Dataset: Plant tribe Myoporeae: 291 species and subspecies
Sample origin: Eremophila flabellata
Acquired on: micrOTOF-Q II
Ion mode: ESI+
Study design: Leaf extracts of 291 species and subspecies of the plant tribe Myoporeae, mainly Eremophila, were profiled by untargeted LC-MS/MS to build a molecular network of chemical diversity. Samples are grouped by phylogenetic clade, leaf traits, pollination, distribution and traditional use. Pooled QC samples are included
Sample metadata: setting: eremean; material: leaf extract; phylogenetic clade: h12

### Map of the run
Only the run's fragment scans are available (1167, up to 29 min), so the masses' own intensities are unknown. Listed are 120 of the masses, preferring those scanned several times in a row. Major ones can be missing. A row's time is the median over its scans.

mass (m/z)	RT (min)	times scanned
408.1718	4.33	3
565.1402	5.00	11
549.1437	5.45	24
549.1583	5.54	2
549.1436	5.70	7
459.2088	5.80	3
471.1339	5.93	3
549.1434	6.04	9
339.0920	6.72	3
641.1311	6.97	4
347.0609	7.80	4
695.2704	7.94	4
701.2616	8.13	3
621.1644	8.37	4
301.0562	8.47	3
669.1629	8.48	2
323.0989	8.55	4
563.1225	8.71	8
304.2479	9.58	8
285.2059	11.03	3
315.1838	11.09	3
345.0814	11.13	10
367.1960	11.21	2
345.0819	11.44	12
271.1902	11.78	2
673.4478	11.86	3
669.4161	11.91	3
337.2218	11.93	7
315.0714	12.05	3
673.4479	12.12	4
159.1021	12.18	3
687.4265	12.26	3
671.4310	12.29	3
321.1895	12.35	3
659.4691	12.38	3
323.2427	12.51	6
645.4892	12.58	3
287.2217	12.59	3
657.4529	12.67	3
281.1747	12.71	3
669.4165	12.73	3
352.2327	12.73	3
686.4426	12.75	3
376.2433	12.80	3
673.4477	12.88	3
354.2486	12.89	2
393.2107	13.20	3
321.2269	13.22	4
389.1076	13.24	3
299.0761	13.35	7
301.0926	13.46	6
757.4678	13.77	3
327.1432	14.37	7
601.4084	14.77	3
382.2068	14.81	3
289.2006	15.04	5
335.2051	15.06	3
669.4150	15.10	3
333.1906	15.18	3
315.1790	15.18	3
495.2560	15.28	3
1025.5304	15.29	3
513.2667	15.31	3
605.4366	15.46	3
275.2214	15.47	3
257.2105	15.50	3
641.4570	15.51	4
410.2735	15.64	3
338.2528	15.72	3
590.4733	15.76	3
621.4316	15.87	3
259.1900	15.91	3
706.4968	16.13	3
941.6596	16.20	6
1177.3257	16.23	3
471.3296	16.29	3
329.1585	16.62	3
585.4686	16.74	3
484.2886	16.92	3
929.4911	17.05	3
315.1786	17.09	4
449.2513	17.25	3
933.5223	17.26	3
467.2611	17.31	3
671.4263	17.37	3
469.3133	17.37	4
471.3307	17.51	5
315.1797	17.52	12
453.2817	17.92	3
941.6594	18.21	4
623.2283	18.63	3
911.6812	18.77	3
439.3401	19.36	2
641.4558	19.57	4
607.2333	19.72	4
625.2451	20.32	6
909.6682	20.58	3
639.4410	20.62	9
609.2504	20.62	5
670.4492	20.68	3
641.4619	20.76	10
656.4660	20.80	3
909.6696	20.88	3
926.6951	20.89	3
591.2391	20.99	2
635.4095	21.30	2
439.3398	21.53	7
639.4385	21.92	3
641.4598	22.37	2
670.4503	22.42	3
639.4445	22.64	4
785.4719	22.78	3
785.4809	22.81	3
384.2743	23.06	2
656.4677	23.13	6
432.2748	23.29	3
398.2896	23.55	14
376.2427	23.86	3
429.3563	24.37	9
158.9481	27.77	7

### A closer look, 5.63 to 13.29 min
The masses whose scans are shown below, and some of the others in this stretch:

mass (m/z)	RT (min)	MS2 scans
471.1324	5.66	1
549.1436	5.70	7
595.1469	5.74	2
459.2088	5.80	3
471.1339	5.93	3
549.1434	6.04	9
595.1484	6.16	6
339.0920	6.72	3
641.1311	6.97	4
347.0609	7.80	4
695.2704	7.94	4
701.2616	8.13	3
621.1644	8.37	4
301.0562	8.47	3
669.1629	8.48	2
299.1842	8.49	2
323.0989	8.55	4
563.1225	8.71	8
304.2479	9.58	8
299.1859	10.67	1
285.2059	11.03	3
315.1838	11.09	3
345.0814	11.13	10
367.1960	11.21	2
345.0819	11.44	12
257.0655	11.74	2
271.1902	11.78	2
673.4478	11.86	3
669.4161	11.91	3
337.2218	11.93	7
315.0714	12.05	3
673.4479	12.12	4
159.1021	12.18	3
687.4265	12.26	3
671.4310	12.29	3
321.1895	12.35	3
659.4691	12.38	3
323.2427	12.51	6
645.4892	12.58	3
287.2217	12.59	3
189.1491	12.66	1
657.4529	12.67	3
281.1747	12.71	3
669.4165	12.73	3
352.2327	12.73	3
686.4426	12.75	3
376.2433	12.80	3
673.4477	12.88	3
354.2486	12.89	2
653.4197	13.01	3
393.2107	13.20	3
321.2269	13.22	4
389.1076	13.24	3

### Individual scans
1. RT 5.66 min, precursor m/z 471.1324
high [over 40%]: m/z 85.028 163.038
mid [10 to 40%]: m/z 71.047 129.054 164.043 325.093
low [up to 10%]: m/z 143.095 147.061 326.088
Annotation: Reads as metal adduct ion. (p = 0.58)

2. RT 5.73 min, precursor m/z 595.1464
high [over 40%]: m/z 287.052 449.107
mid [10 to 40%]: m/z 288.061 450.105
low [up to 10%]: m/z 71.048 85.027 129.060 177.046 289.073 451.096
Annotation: C30H27O13+; most likely C30H26O13 as [M+H]+. No structure assigned. (p = 0.73). Likely class: Flavonoids.
Peaks:
- 85.027: C4H5O2+
- 71.048: C4H7O+
Possible structures for C30H26O13 [M+H]+ (probability):
- Tiliroside, O=C(C=Cc1ccc(O)cc1)OCC1OC(Oc2c(-c3ccc(O)cc3)oc3cc(O)cc(O)c3c2=O)C(O)C(O)C1O 10%
- buddlenoid A, O=C(C=Cc1ccc(O)cc1)OCC1OC(Oc2cc(O)c3c(=O)c(O)c(-c4ccc(O)cc4)oc3c2)C(O)C(O)C1O 5%
- O=C(C=Cc1ccc(O)cc1)OCC1OC(Oc2cc3c(O)cc(=O)cc-3oc2-c2ccc(O)c(O)c2)C(O)C(O)C1O 4%
- 7-O-(4-Hydroxycinnamoyl) astragalin, O=C(C=Cc1ccc(O)cc1)Oc1cc(O)c2c(=O)c(OC3OC(CO)C(O)C(O)C3O)c(-c3ccc(O)cc3)oc2c1 3%
- something else 78%

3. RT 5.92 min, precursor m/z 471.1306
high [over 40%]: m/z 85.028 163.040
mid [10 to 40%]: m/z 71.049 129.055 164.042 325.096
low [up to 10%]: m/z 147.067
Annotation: Reads as metal adduct ion. (p = 0.58)

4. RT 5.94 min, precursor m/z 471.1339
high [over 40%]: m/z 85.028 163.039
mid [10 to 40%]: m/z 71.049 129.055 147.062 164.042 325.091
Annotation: Reads as metal adduct ion. (p = 0.58)

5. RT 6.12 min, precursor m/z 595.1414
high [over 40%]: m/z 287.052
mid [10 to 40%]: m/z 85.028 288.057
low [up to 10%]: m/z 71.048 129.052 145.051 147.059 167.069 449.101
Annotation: [M+H]+ of C30H26O13; a weak lead is Tiliroside, O=C(C=Cc1ccc(O)cc1)OCC1OC(Oc2c(-c3ccc(O)cc3)oc3cc(O)cc(O)c3c2=O)C(O)C(O)C1O or something close to it. (p = 0.66). Likely class: Flavonoids.
Peaks:
- 449.101: C28H17O6+
- 167.069: C9H11O3+
- 145.051: C6H9O4+
- 85.028: C4H5O2+
- 71.048: C4H7O+
Possible structures for C30H26O13 [M+H]+ (probability):
- Tiliroside, O=C(C=Cc1ccc(O)cc1)OCC1OC(Oc2c(-c3ccc(O)cc3)oc3cc(O)cc(O)c3c2=O)C(O)C(O)C1O 38%
- something else 62%

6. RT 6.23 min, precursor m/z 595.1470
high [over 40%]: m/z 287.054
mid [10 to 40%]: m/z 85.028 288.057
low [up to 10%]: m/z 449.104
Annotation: C30H27O13+; most likely C30H26O13 as [M+H]+. No structure assigned. (p = 0.72).
Peaks:
- 287.054: C15H11O6+
- 85.028: C4H5O2+
Possible structures for C30H26O13 [M+H]+ (probability):
- Tiliroside, O=C(C=Cc1ccc(O)cc1)OCC1OC(Oc2c(-c3ccc(O)cc3)oc3cc(O)cc(O)c3c2=O)C(O)C(O)C1O 10%
- buddlenoid A, O=C(C=Cc1ccc(O)cc1)OCC1OC(Oc2cc(O)c3c(=O)c(O)c(-c4ccc(O)cc4)oc3c2)C(O)C(O)C1O 5%
- O=C(C=Cc1ccc(O)cc1)OCC1OC(Oc2cc3c(O)cc(=O)cc-3oc2-c2ccc(O)c(O)c2)C(O)C(O)C1O 4%
- 7-O-(4-Hydroxycinnamoyl) astragalin, O=C(C=Cc1ccc(O)cc1)Oc1cc(O)c2c(=O)c(OC3OC(CO)C(O)C(O)C3O)c(-c3ccc(O)cc3)oc2c1 3%
- something else 78%

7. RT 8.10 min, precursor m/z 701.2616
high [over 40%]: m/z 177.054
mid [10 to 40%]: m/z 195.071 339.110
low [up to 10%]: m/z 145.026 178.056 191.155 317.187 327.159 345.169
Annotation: Best ion formula, uncertain: C32H45O17+. (p = 0.60).
Peaks:
- 345.169: C20H25O5+
- 339.110: C16H19O8+
- 327.159: C20H23O4+
- 317.187: C23H25O+
- 177.054: C10H9O3+

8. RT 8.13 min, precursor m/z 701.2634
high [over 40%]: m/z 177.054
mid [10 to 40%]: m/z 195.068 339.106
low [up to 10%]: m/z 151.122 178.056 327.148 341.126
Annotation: Best ion formula, uncertain: C32H45O17+. (p = 0.60).
Peaks:
- 341.126: C16H21O8+
- 339.106: C16H19O8+
- 177.054: C10H9O3+

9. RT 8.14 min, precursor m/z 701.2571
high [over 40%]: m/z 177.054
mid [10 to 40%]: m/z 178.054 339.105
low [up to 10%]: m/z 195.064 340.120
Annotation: Best ion formula, uncertain: C32H45O17+. (p = 0.60).
Peaks:
- 195.064: C10H11O4+
- 177.054: C10H9O3+

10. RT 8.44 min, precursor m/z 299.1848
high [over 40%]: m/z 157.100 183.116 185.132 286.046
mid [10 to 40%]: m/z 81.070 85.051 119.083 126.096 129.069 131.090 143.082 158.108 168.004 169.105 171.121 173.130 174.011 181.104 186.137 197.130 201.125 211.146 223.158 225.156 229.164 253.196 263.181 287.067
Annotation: Best ion formula, uncertain: C16H27O5+. Much of the strong signal is not assigned to this ion.

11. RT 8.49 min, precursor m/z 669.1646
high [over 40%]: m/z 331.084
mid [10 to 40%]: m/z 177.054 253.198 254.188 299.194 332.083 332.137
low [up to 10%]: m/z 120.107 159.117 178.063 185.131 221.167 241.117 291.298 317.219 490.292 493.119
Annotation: C29H33O18+; most likely C29H32O18 as [M+H]+. No structure assigned. (p = 0.89). Likely class: Flavonoids. This scan alone may not settle the call.
Peaks:
- 493.119: C19H25O15+
- 253.198: C19H25+
- 185.131: C14H17+
- 177.054: C10H9O3+
- 159.117: C12H15+

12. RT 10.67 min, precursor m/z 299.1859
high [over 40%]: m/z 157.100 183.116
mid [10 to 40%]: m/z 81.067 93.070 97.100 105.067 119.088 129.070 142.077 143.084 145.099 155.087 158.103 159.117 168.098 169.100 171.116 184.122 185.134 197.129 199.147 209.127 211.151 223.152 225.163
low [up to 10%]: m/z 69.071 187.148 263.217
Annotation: Best ion formula, uncertain: C16H27O5+. (p = 0.60).
Peaks:
- 223.152: C10H23O5+
- 199.147: C15H19+
- 187.148: C14H19+
- 185.134: C14H17+
- 183.116: C14H15+
- 171.116: C13H15+
- 169.100: C13H13+
- 159.117: C12H15+
- 157.100: C12H13+
- 155.087: C12H11+
- 143.084: C11H11+
- 129.070: C10H9+
- 97.100: C7H13+
- 93.070: C7H9+
- 69.071: C5H9+

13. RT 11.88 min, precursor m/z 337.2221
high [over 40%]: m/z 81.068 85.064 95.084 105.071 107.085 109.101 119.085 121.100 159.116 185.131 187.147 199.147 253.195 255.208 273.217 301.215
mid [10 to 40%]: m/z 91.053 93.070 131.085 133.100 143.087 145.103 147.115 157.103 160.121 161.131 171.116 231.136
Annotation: Best ion formula, uncertain: C17H29N4O3+. The call may need more than this one scan. (p = 0.54).
Peaks:
- 255.208: C14H27N2O2+
- 231.136: C15H19O2+
- 199.147: C15H19+
- 187.147: C14H19+
- 185.131: C14H17+
- 171.116: C13H15+
- 161.131: C12H17+
- 159.116: C12H15+
- 147.115: C11H15+
- 143.087: C11H11+
- 133.100: C10H13+
- 131.085: C10H11+
- 121.100: C9H13+
- 119.085: C9H11+
- 109.101: C8H13+
- 107.085: C8H11+
- 105.071: C8H9+
- 95.084: C7H11+
- 93.070: C7H9+
- 91.053: C7H7+
- 85.064: C5H9O+
- 81.068: C6H9+

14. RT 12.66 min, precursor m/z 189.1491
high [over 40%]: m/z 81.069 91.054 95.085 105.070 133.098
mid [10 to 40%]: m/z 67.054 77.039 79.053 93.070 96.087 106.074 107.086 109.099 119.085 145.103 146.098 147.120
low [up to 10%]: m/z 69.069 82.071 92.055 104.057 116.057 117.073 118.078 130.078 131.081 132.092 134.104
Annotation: C10H21O3+; most likely C10H20O3 as [M+H]+. No structure assigned. (p = 0.79).
Peaks:
- 119.085: C9H11+
- 109.099: C8H13+
- 107.086: C8H11+
- 105.070: C8H9+
- 95.085: C7H11+
- 93.070: C7H9+
- 91.054: C7H7+
- 81.069: C6H9+
- 79.053: C6H7+
- 77.039: C6H5+
- 69.069: C5H9+
- 67.054: C5H7+

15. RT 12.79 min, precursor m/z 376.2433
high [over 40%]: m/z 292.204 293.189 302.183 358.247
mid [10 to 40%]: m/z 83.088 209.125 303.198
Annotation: Best ion formula, uncertain: C22H34NO4+. This scan alone may not settle the call.

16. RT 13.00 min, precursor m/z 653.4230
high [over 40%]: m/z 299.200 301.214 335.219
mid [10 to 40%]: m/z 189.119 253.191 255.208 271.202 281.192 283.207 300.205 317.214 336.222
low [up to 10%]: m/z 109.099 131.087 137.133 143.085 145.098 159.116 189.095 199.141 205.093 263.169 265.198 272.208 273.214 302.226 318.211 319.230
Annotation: Best ion formula, uncertain: C36H61O10+. (p = 0.51).
Peaks:
- 335.219: C20H31O4+
- 319.230: C20H31O3+
- 317.214: C20H29O3+
- 301.214: C20H29O2+
- 299.200: C20H27O2+
- 283.207: C20H27O+
- 281.192: C20H25O+
- 255.208: C19H27+
- 159.116: C12H15+
- 143.085: C11H11+
- 137.133: C10H17+
- 131.087: C10H11+

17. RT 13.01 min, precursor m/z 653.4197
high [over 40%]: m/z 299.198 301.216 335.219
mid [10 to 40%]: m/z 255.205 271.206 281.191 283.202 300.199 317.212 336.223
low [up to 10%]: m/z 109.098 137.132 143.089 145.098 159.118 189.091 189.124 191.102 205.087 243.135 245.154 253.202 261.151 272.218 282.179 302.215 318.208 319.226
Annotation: Best ion formula, uncertain: C36H61O10+. (p = 0.51).
Peaks:
- 335.219: C20H31O4+
- 319.226: C20H31O3+
- 317.212: C20H29O3+
- 301.216: C20H29O2+
- 299.198: C20H27O2+
- 281.191: C20H25O+
- 271.206: C19H27O+
- 261.151: C16H21O3+
- 245.154: C16H21O2+
- 243.135: C16H19O2+
- 205.087: C12H13O3+
- 189.091: C12H13O2+
- 159.118: C12H15+
- 137.132: C10H17+

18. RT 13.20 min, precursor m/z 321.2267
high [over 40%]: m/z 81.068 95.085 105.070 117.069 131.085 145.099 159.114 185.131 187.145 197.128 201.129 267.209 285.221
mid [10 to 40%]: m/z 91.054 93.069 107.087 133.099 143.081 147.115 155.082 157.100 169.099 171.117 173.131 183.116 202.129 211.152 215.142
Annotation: Best ion formula, uncertain: C16H33O6+. The call may need more than this one scan. Much of the strong signal is not assigned to this ion.

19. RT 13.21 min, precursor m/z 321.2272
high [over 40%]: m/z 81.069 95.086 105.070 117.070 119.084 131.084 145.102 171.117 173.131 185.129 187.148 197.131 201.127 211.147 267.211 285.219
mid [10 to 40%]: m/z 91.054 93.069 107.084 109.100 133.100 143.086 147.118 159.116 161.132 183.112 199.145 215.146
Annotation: Best ion formula, uncertain: C16H33O6+. The call may need more than this one scan. (p = 0.57).
Peaks:
- 187.148: C14H19+
- 173.131: C13H17+
- 171.117: C13H15+
- 161.132: C12H17+
- 159.116: C12H15+
- 147.118: C11H15+
- 143.086: C11H11+
- 133.100: C10H13+
- 131.084: C10H11+
- 119.084: C9H11+
- 117.070: C9H9+
- 109.100: C8H13+
- 107.084: C8H11+
- 105.070: C8H9+
- 95.086: C7H11+
- 93.069: C7H9+
- 91.054: C7H7+
- 81.069: C6H9+

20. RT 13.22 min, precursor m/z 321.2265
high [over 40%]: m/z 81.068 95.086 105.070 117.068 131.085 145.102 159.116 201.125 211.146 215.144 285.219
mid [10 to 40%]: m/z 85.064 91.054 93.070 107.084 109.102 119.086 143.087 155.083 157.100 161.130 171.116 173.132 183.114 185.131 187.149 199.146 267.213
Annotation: Best ion formula, uncertain: C16H33O6+. The call may need more than this one scan. (p = 0.68).
Peaks:
- 187.149: C14H19+
- 173.132: C13H17+
- 171.116: C13H15+
- 159.116: C12H15+
- 157.100: C12H13+
- 155.083: C12H11+
- 143.087: C11H11+
- 131.085: C10H11+
- 119.086: C9H11+
- 117.068: C9H9+
- 109.102: C8H13+
- 107.084: C8H11+
- 105.070: C8H9+
- 95.086: C7H11+
- 93.070: C7H9+
- 91.054: C7H7+
- 85.064: C5H9O+

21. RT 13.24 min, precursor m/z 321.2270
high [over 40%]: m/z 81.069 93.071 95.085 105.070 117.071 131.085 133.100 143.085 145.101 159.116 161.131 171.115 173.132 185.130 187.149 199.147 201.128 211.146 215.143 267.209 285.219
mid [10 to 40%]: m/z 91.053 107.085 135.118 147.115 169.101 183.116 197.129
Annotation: Best ion formula, uncertain: C16H33O6+. The call may need more than this one scan. (p = 0.65).
Peaks:
- 187.149: C14H19+
- 173.132: C13H17+
- 171.115: C13H15+
- 169.101: C13H13+
- 161.131: C12H17+
- 159.116: C12H15+
- 143.085: C11H11+
- 135.118: C10H15+
- 133.100: C10H13+
- 131.085: C10H11+
- 117.071: C9H9+
- 107.085: C8H11+
- 105.070: C8H9+
- 95.085: C7H11+
- 93.071: C7H9+
- 91.053: C7H7+
- 81.069: C6H9+

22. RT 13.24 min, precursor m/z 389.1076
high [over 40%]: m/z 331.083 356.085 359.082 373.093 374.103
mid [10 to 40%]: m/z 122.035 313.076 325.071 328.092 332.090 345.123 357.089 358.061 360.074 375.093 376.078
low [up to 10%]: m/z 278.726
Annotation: Reads as iron adduct ion (FeC15H27NO7+). (p = 0.69)

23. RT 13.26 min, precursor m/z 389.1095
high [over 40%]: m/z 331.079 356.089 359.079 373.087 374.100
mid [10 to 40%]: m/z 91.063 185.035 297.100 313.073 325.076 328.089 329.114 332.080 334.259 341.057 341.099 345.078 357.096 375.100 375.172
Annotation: Reads as iron adduct ion (FeC15H27NO7+). (p = 0.69)

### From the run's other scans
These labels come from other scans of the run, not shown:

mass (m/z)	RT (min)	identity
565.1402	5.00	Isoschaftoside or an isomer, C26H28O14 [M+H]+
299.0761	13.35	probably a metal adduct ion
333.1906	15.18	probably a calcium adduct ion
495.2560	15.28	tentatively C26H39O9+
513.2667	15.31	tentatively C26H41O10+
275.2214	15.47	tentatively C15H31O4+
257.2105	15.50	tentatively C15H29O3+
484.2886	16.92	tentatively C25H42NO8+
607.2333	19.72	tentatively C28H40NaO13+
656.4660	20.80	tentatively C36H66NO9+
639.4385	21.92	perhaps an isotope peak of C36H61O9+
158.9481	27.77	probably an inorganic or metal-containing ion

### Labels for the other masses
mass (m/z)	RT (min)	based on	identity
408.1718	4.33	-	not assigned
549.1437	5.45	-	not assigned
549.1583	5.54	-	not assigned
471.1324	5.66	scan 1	probably a metal adduct ion
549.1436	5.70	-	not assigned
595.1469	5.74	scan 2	probably C30H26O13 [M+H]+
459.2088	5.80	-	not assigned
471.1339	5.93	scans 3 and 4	probably a metal adduct ion
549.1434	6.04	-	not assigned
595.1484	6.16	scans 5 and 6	tentatively Tiliroside or an isomer, C30H26O13 [M+H]+
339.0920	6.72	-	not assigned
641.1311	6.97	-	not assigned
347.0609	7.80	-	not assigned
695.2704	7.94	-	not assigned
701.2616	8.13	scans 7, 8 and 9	tentatively C32H45O17+
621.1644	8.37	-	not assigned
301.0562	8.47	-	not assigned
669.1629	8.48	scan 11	probably C29H32O18 [M+H]+
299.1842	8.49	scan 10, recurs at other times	tentatively C16H27O5+ (the spectrum may be mixed) (perhaps background, or a peak's tail)
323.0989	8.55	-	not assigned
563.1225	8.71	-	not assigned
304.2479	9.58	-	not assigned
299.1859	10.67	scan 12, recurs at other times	tentatively C16H27O5+ (perhaps background, or a peak's tail)
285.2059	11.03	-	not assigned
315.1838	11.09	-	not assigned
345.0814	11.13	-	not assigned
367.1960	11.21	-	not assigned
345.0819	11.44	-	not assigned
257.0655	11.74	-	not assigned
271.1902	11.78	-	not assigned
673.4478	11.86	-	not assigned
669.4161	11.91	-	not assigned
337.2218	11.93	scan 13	tentatively C17H29N4O3+
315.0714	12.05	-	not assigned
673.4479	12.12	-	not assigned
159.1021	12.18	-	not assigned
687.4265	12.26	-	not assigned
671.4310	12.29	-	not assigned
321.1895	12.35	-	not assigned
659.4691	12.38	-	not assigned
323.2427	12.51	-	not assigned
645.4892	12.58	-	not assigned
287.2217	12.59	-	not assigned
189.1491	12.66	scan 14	probably C10H20O3 [M+H]+
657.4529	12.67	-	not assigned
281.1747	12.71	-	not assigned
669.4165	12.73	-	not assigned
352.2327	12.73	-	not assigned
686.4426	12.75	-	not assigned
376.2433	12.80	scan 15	tentatively C22H34NO4+
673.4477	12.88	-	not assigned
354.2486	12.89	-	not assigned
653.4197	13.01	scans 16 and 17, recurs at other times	tentatively C36H61O10+ (perhaps background, or a peak's tail)
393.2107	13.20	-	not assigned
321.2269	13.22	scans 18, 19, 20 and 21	tentatively C16H33O6+ (the spectrum may be mixed)
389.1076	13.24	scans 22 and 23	probably an iron adduct ion
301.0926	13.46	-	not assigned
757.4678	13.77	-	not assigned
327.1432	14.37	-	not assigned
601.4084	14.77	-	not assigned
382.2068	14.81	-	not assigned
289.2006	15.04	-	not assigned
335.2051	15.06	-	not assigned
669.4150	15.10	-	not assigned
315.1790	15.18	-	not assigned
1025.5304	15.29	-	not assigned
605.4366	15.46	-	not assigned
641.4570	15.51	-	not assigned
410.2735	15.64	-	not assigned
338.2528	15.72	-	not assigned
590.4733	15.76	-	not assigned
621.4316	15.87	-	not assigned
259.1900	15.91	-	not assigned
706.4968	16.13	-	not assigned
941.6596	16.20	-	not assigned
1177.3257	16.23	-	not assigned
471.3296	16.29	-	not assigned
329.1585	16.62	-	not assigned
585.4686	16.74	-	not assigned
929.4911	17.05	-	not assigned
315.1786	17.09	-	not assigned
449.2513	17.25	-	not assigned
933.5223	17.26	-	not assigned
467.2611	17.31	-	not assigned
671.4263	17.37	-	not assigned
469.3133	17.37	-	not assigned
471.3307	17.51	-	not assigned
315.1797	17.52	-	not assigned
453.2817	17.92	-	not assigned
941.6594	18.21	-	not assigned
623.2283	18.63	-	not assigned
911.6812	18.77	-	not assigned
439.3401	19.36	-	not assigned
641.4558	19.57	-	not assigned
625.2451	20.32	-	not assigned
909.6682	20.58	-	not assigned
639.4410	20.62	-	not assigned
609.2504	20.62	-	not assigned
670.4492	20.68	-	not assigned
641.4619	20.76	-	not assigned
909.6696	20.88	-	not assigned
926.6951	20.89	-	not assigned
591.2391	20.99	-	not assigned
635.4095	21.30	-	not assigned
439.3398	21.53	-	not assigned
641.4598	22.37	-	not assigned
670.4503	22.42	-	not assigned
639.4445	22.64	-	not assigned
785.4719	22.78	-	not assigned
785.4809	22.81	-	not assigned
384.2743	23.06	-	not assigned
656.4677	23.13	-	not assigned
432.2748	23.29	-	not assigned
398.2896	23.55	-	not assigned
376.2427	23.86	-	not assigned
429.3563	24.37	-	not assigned